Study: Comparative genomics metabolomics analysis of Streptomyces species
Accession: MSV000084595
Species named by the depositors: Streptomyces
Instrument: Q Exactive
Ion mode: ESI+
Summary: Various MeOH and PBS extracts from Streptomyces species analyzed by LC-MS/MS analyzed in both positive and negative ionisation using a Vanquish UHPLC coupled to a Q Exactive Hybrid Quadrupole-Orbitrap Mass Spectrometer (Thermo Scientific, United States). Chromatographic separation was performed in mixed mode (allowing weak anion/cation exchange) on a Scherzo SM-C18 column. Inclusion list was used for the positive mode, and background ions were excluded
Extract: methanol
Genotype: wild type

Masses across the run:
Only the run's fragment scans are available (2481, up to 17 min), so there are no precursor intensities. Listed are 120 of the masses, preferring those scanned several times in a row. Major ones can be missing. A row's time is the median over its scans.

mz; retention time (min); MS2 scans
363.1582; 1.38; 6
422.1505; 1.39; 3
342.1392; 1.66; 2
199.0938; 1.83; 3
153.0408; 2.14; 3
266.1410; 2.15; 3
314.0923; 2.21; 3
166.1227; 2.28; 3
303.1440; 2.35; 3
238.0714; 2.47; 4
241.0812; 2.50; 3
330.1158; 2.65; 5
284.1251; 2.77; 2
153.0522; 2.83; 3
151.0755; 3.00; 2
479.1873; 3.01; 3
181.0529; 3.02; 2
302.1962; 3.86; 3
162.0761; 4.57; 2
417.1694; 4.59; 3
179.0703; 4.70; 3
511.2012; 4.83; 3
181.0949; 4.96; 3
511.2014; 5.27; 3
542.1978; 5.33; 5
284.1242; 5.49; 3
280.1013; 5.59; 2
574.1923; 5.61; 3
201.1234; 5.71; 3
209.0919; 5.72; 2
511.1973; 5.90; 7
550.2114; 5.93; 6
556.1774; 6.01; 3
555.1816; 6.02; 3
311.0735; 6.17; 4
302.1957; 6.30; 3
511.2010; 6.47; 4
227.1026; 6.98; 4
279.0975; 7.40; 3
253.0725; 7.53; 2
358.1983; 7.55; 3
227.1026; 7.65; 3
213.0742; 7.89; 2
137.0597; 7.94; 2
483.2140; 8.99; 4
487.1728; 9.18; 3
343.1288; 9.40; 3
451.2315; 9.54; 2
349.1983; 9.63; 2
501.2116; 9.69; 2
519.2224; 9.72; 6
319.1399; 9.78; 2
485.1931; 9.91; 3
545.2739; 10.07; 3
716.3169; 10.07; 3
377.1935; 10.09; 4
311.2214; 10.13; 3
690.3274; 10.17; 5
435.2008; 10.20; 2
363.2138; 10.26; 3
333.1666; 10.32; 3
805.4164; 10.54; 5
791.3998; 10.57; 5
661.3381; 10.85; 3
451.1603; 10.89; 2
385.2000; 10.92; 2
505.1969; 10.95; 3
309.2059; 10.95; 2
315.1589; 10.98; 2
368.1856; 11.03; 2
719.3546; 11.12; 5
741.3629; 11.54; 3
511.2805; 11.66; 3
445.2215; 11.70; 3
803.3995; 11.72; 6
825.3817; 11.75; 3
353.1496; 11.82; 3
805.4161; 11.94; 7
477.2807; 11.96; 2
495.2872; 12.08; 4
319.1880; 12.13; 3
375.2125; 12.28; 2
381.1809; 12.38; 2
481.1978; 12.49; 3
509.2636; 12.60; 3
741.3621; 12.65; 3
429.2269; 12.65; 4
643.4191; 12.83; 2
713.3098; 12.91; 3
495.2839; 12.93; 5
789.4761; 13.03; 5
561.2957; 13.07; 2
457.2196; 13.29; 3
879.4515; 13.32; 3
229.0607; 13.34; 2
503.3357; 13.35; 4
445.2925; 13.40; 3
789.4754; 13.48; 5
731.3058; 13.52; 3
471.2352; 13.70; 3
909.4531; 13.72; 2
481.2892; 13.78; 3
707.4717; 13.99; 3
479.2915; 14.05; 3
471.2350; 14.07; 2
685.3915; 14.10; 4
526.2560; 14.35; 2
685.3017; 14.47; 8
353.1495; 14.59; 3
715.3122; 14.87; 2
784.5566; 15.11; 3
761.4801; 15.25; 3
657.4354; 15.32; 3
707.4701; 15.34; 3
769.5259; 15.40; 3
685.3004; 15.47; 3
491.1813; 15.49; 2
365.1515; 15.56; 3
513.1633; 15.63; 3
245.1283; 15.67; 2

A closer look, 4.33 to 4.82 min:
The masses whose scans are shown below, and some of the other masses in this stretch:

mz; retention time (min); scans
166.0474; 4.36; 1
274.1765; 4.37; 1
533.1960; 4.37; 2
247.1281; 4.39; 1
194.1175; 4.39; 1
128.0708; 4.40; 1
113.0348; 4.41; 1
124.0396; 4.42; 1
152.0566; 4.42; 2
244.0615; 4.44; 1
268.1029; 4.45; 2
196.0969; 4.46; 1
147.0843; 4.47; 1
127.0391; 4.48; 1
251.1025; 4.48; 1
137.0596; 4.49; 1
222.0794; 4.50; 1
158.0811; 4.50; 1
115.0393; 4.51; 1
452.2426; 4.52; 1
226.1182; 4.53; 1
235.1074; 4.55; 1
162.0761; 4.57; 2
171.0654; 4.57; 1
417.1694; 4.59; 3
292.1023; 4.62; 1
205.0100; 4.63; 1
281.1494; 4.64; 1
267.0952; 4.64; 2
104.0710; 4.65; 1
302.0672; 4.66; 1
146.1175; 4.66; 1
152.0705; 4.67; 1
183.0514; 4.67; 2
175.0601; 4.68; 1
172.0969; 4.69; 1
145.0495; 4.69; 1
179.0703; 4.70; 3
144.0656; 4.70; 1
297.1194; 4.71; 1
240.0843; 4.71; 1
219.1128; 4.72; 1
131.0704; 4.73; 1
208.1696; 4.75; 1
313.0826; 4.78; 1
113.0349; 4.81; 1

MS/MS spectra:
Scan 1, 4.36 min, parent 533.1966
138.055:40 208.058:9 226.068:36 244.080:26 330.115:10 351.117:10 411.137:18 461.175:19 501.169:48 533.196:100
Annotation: C20H34N2NaO13+; most likely C20H34N2O13 as [M+Na]+. No structure assigned. Confidence 0.99.
Candidates for C20H34N2O13 [M+Na]+, with the chance of each: COC1OC(CO)C(OC2OC(CO)C(O)C(O)C2NC(C)=O)C(OC(C)C(=O)O)C1NC(C)=O (in silico) 0.18 | not listed 0.82
Peak assignments: 138.055: C7H8NO2+ | 208.058: C8H11NNaO4+ | 226.068: C8H13NNaO5+ | 244.080: C8H15NNaO6+ | 351.117: C14H20N2NaO7+ | 411.137: C16H24N2NaO9+ | 461.175: C17H30N2NaO11+ | 501.169: C19H30N2NaO12+ | 533.196: C20H34N2NaO13+ (precursor)

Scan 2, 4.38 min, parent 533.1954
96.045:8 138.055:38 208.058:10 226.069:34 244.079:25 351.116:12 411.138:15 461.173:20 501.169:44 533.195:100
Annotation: C20H34N2NaO13+; most likely C20H34N2O13 as [M+Na]+. No structure assigned. Confidence 0.99. Likely class: Organooxygen compounds.
Candidates for C20H34N2O13 [M+Na]+, with the chance of each: COC1OC(CO)C(OC2OC(CO)C(O)C(O)C2NC(C)=O)C(OC(C)C(=O)O)C1NC(C)=O (in silico) 0.18 | not listed 0.82
Peak assignments: 96.045: C5H6NO+ | 138.055: C7H8NO2+ | 208.058: C8H11NNaO4+ | 226.069: C8H13NNaO5+ | 244.079: C8H15NNaO6+ | 351.116: C14H20N2NaO7+ | 411.138: C16H24N2NaO9+ | 501.169: C19H30N2NaO12+ | 533.195: C20H34N2NaO13+ (precursor)

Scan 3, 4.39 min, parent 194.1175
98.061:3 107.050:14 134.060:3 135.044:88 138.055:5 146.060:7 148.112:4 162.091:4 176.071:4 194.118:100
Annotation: The ion is C11H16NO2+. Confidence 1.00.
Candidates for C11H16NO2 [M]+, with the chance of each: (4-carboxyphenyl)methyl-trimethylazanium, C[N+](C)(C)Cc1ccc(C(=O)O)cc1 0.27 | not listed 0.73
Peak assignments: 107.050: C7H7O+ | 135.044: C8H7O2+ | 138.055: C7H8NO2+ | 146.060: C9H8NO+ | 148.112: C10H14N+ | 162.091: C10H12NO+ | 194.118: C11H16NO2+ (precursor)

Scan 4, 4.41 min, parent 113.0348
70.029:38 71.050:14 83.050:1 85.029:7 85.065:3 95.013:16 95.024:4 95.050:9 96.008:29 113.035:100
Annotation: C4H5N2O2+; most likely C4H4N2O2 as [M+H]+. No structure assigned. Confidence 0.99.
Candidates for C4H4N2O2 [M+H]+, with the chance of each: Uracil, O=c1cc[nH]c(=O)[nH]1 0.14 | not listed 0.86
Peak assignments: 70.029: C3H4NO+ | 95.024: C4H3N2O+ | 96.008: C4H2NO2+ | 113.035: C4H5N2O2+ (precursor)

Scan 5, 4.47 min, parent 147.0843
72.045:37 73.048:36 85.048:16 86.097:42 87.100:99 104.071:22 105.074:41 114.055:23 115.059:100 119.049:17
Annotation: Losses from the precursor: CH4O to 115.059, C2H2O to 105.074. Low-mass fragments fit 86.097 C5H12N+. Often a marker: 86.097 (leucine or isoleucine immonium); isomers are possible. No formula scored well. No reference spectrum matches.

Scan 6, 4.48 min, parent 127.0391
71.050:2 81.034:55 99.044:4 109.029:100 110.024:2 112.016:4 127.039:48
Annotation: The ion is C6H7O3+. Confidence 1.00.
Peak assignments: 81.034: C5H5O+ | 99.044: C5H7O2+ | 109.029: C6H5O2+ | 127.039: C6H7O3+ (precursor)

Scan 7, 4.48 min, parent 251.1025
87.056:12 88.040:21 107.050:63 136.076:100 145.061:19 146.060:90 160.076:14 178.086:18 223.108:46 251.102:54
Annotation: The ion is C12H15N2O4+. Confidence 0.97.
Candidates, with the chance of each: Cyclo-(D-seryl-tyrosyl), O=C1NC(Cc2ccc(O)cc2)C(=O)NC1CO as [M+H]+ 0.08 | Ser-Tyr, NC(CO)C(=O)NC(Cc1ccc(O)cc1)C(=O)O as [M+H-H2O]+ 0.04 | not listed 0.88
Peak assignments: 87.056: C3H7N2O+ | 88.040: C3H6NO2+ | 107.050: C7H7O+ | 136.076: C8H10NO+ | 145.061: C5H9N2O3+ | 146.060: C9H8NO+ | 160.076: C10H10NO+ | 178.086: C10H12NO2+ | 223.108: C11H15N2O3+ | 251.102: C12H15N2O4+ (precursor)

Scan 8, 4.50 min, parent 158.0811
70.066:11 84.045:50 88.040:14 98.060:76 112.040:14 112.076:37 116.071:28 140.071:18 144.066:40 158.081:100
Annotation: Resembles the [M+H]+ spectrum of N-acetyl-dl-glutamic acid (CC(=O)NC(CCC(=O)O)C(=O)O, m/z 190.0710); the precursor differs by -O2. Likely C7H11NO3, observed as [M+H]+. The formula is firmer than the structure.
Peak assignments: 70.066: C4H8N+ | 84.045: C4H6NO+ | 88.040: C3H6NO2+ | 98.060: C5H8NO+ | 112.076: C6H10NO+ | 116.071: C5H10NO2+ | 140.071: C7H10NO2+ | 144.066: C6H10NO3+ | 158.081: C7H12NO3+ (precursor)

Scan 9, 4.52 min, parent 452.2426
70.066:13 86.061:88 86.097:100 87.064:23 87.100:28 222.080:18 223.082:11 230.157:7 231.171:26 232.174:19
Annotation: Low-mass fragments fit 86.097 C5H12N+, 86.061 C4H8NO+. Often a marker: 86.097 (leucine or isoleucine immonium); isomers are possible. No formula scored well. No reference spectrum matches.

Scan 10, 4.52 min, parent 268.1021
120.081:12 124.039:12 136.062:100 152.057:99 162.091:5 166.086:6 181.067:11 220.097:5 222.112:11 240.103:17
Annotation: Low-mass fragments fit 162.091 C10H12NO+, 136.062 C5H6N5+, 124.039 C6H6NO2+, 120.081 C8H10N+. Often a marker: 136.062 (protonated adenine); isomers are possible. No formula scored well. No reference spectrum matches.

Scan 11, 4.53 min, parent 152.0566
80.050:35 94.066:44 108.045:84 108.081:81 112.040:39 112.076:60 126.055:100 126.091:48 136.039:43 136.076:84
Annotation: Ion formula probably C5H6N5O+. This scan alone may not settle the call. Much of the strong signal is not assigned to this ion.

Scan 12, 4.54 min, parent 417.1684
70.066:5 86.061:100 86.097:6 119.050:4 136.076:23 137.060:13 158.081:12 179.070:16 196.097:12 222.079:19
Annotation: Low-mass fragments fit 158.081 C7H12NO3+, 136.076 C8H10NO+, 86.061 C4H8NO+. Often a marker: 136.076 (tyrosine immonium); isomers are possible. Tentative formulas, best first: C20H26N4O4P+, score 0.17. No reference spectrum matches.

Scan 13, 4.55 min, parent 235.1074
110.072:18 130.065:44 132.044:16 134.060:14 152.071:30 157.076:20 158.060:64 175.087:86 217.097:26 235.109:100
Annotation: C12H15N2O3+; most likely C12H14N2O3 as [M+H]+. No structure assigned. Confidence 0.72.
Peak assignments: 130.065: C9H8N+ | 132.044: C8H6NO+ | 134.060: C8H8NO+ | 152.071: C8H10NO2+ | 157.076: C10H9N2+ | 158.060: C10H8NO+ | 175.087: C10H11N2O+ | 217.097: C12H13N2O2+ | 235.109: C12H15N2O3+ (precursor)

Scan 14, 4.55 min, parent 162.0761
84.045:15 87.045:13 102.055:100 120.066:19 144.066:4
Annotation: The ion is C6H12NO4+. Confidence 0.99.
Peak assignments: 84.045: C4H6NO+ | 87.045: C4H7O2+ | 102.055: C4H8NO2+ | 120.066: C4H10NO3+

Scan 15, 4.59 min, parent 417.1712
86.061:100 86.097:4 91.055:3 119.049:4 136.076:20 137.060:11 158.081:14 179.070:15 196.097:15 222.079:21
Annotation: Tentative formulas, best first: C14H29N2O12+, score 0.50. Assuming C14H29N2O12+: peaks explained: 196.097 C10H14NO3+, 179.070 C10H11O3+, 158.081 C7H12NO3+, 137.060 C8H9O2+, 136.076 C8H10NO+, 119.049 C8H7O+, 86.097 C5H12N+, 86.061 C4H8NO+. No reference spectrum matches.

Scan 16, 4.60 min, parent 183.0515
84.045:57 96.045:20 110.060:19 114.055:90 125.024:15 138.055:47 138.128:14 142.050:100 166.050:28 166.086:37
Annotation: Ion formula probably C6H7N4O3+. This scan alone may not settle the call.

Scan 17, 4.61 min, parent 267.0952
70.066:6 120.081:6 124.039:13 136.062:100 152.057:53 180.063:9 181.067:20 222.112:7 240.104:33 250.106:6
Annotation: C10H16N2NaO5+; most likely C10H16N2O5 as [M+Na]+. No structure assigned. Confidence 0.91. Likely class: Carboxylic acids and derivatives. This ion alone may not settle the call.
Peak assignments: 70.066: C4H8N+ | 120.081: C8H10N+ | 124.039: C6H6NO2+ | 180.063: C7H11NNaO3+

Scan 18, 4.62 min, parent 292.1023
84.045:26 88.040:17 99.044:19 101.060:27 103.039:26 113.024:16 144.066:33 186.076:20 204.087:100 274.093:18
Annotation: The ion is C11H18NO8+. Confidence 1.00.
Peak assignments: 84.045: C4H6NO+ | 88.040: C3H6NO2+ | 99.044: C5H7O2+ | 101.060: C5H9O2+ | 103.039: C4H7O3+ | 113.024: C5H5O3+ | 144.066: C6H10NO3+ | 186.076: C8H12NO4+ | 204.087: C8H14NO5+ | 274.093: C11H16NO7+

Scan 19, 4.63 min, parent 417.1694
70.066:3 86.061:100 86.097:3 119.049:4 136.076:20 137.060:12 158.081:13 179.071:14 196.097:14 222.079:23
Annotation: Low-mass fragments fit 136.076 C8H10NO+, 86.061 C4H8NO+. Often a marker: 136.076 (tyrosine immonium); isomers are possible. No formula scored well. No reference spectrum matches.

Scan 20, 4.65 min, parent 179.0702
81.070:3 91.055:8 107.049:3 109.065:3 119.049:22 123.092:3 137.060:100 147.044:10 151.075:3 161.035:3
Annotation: Level 3: related to the [M+H]+ ion of 4-Hydroxycoumarin, O=c1cc(O)c2ccccc2o1, with +CH4 (+16.0313 Da). Likely C10H10O3, observed as [M+H]+. Treat the relationship as a lead only.
Peak assignments: 81.070: C6H9+ | 91.055: C7H7+ | 107.049: C7H7O+ | 109.065: C7H9O+ | 119.049: C8H7O+ | 137.060: C8H9O2+

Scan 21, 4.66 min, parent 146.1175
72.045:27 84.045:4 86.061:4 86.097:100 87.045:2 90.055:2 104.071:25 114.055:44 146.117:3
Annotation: The ion is C7H16NO2+. Confidence 1.00. Likely class: Carboxylic acids and derivatives.
Peak assignments: 72.045: C3H6NO+ | 84.045: C4H6NO+ | 86.097: C5H12N+ | 104.071: C4H10NO2+ | 146.117: C7H16NO2+ (precursor)

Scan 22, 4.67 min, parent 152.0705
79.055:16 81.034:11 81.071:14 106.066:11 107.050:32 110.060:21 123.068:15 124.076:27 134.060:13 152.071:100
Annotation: The ion is C8H10NO2+. Confidence 1.00.
Peak assignments: 79.055: C6H7+ | 81.034: C5H5O+ | 81.071: C6H9+ | 106.066: C7H8N+ | 107.050: C7H7O+ | 110.060: C6H8NO+ | 123.068: C7H9NO+• | 124.076: C7H10NO+ | 134.060: C8H8NO+ | 152.071: C8H10NO2+ (precursor)

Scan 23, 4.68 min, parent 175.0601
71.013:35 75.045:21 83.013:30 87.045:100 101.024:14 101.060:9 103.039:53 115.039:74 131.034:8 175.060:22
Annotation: The ion is C7H11O5+. Confidence 1.00.
Peak assignments: 71.013: C3H3O2+ | 75.045: C3H7O2+ | 83.013: C4H3O2+ | 87.045: C4H7O2+ | 101.024: C4H5O3+ | 101.060: C5H9O2+ | 103.039: C4H7O3+ | 115.039: C5H7O3+ | 131.034: C5H7O4+ | 175.060: C7H11O5+ (precursor)

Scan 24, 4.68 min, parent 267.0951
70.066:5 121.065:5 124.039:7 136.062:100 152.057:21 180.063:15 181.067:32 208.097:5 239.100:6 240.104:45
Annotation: Ion formula probably C10H16N2NaO5+. This ion alone may not settle the call. Confidence 0.76.
Peak assignments: 70.066: C4H8N+ | 121.065: C8H9O+ | 124.039: C6H6NO2+ | 180.063: C7H11NNaO3+ | 239.100: C9H16N2NaO4+

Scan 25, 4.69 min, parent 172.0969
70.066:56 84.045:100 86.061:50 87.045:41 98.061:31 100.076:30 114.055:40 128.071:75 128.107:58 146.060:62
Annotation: The ion is C8H14NO3+. Confidence 0.99.
Peak assignments: 70.066: C4H8N+ | 84.045: C4H6NO+ | 86.061: C4H8NO+ | 87.045: C4H7O2+ | 98.061: C5H8NO+ | 100.076: C5H10NO+ | 114.055: C5H8NO2+ | 128.071: C6H10NO2+ | 128.107: C7H14NO+

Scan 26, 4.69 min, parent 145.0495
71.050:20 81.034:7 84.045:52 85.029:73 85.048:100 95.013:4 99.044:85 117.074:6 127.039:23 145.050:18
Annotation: The ion is C6H9O4+. Confidence 1.00.
Peak assignments: 71.050: C4H7O+ | 81.034: C5H5O+ | 85.029: C4H5O2+ | 99.044: C5H7O2+ | 127.039: C6H7O3+ | 145.050: C6H9O4+ (precursor)

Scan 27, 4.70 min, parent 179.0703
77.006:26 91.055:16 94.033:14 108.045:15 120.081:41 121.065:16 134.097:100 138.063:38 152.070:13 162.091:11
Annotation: Low-mass fragments fit 121.065 C8H9O+, 108.045 C6H6NO+, 91.055 C7H7+. Often a marker: 91.055 (benzyl or tropylium); isomers are possible. No formula scored well. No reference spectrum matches.

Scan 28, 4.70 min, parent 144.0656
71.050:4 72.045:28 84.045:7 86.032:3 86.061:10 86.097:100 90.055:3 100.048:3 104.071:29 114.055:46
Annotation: The ion is C6H10NO3+. This scan alone may not settle the call. Confidence 0.97.
Peak assignments: 72.045: C3H6NO+ | 84.045: C4H6NO+ | 86.061: C4H8NO+ | 114.055: C5H8NO2+

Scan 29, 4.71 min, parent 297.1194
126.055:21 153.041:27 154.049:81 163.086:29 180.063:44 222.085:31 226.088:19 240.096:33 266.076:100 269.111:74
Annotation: Low-mass fragments fit 126.055 C6H8NO2+. No formula scored well. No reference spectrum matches.

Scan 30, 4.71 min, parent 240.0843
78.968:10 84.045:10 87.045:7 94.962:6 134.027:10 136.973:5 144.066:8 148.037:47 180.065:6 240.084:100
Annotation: The ion is C9H15NNaO5+. This ion alone may not settle the call. Confidence 0.97.
Peak assignments: 84.045: C4H6NO+ | 87.045: C4H7O2+ | 144.066: C6H10NO3+ | 148.037: C6H7NNaO2+ | 240.084: C9H15NNaO5+ (precursor)

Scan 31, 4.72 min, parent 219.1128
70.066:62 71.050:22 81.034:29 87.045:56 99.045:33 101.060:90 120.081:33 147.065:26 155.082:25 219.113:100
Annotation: Ion formula probably C12H15N2O2+. Confidence 0.56.
Candidates for C12H14N2O2 [M+H]+, with the chance of each: Cyclo(L-Phe-Ala), CC1NC(=O)C(Cc2ccccc2)NC1=O 0.15 | not listed 0.85
Peak assignments: 70.066: C4H8N+ | 71.050: C4H7O+ | 81.034: C5H5O+ | 87.045: C4H7O2+ | 99.045: C5H7O2+ | 101.060: C5H9O2+ | 120.081: C8H10N+ | 155.082: C7H11N2O2+ | 219.113: C12H15N2O2+ (precursor)

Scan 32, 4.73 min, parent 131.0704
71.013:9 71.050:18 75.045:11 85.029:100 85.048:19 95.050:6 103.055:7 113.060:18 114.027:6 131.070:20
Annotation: C6H11O3+; most likely C6H10O3 as [M+H]+. No structure assigned. Confidence 0.90.
Peak assignments: 71.013: C3H3O2+ | 71.050: C4H7O+ | 75.045: C3H7O2+ | 85.029: C4H5O2+ | 95.050: C6H7O+ | 113.060: C6H9O2+ | 131.070: C6H11O3+ (precursor)

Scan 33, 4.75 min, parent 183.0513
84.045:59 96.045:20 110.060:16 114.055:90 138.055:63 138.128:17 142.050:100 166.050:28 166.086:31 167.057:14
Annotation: The ion is C6H7N4O3+. This scan alone may not settle the call.

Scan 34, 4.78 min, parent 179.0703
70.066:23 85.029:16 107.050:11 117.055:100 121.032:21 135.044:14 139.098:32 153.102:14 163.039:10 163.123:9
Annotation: Low-mass fragments fit 107.050 C7H7O+, 85.029 C4H5O2+. No formula scored well. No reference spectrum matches.

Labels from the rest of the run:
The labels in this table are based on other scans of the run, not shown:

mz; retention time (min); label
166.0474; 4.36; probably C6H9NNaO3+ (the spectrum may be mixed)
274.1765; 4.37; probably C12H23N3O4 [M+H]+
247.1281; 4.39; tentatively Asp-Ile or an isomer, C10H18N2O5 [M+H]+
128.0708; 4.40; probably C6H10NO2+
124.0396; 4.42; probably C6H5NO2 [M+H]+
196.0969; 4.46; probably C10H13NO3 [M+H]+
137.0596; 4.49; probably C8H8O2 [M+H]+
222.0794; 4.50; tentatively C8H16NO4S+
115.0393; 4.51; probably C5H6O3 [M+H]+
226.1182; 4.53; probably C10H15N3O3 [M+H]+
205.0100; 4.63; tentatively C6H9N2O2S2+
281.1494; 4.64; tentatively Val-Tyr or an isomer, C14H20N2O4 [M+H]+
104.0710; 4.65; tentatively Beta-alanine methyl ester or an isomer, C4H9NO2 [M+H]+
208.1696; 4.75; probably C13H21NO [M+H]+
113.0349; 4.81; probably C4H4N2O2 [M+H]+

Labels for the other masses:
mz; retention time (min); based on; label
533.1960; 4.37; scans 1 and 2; probably C20H34N2O13 [M+Na]+
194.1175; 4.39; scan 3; C11H16NO2+
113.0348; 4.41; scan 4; probably C4H4N2O2 [M+H]+
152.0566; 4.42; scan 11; tentatively C5H6N5O+ (the spectrum may be mixed)
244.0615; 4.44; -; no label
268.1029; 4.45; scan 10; no label
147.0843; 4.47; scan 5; no label
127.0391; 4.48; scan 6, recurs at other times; C6H7O3+ (perhaps background, or a peak's tail)
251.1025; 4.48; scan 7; C12H15N2O4+
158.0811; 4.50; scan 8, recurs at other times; probably C7H11NO3 [M+H]+ (perhaps background, or a peak's tail)
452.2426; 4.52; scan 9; no label
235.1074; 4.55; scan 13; probably C12H14N2O3 [M+H]+
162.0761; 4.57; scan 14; C6H12NO4+
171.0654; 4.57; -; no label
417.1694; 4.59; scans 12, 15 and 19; no label
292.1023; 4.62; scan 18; C11H18NO8+
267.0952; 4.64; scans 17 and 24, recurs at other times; probably C10H16N2O5 [M+Na]+ (perhaps background, or a peak's tail)
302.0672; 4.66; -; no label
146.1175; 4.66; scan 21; C7H16NO2+
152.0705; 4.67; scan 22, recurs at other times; C8H10NO2+ (perhaps background, or a peak's tail)
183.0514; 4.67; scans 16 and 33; tentatively C6H7N4O3+
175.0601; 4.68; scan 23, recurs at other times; C7H11O5+ (perhaps background, or a peak's tail)
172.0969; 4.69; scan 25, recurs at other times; C8H14NO3+ (perhaps background, or a peak's tail)
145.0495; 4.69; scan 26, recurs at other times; C6H9O4+ (perhaps background, or a peak's tail)
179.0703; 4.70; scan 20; probably C10H10O3 [M+H]+
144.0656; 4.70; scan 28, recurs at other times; probably C6H10NO3+ (perhaps background, or a peak's tail)
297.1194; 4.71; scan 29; no label
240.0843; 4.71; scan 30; probably C9H15NNaO5+
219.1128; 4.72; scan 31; tentatively C12H15N2O2+
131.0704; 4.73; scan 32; probably C6H10O3 [M+H]+
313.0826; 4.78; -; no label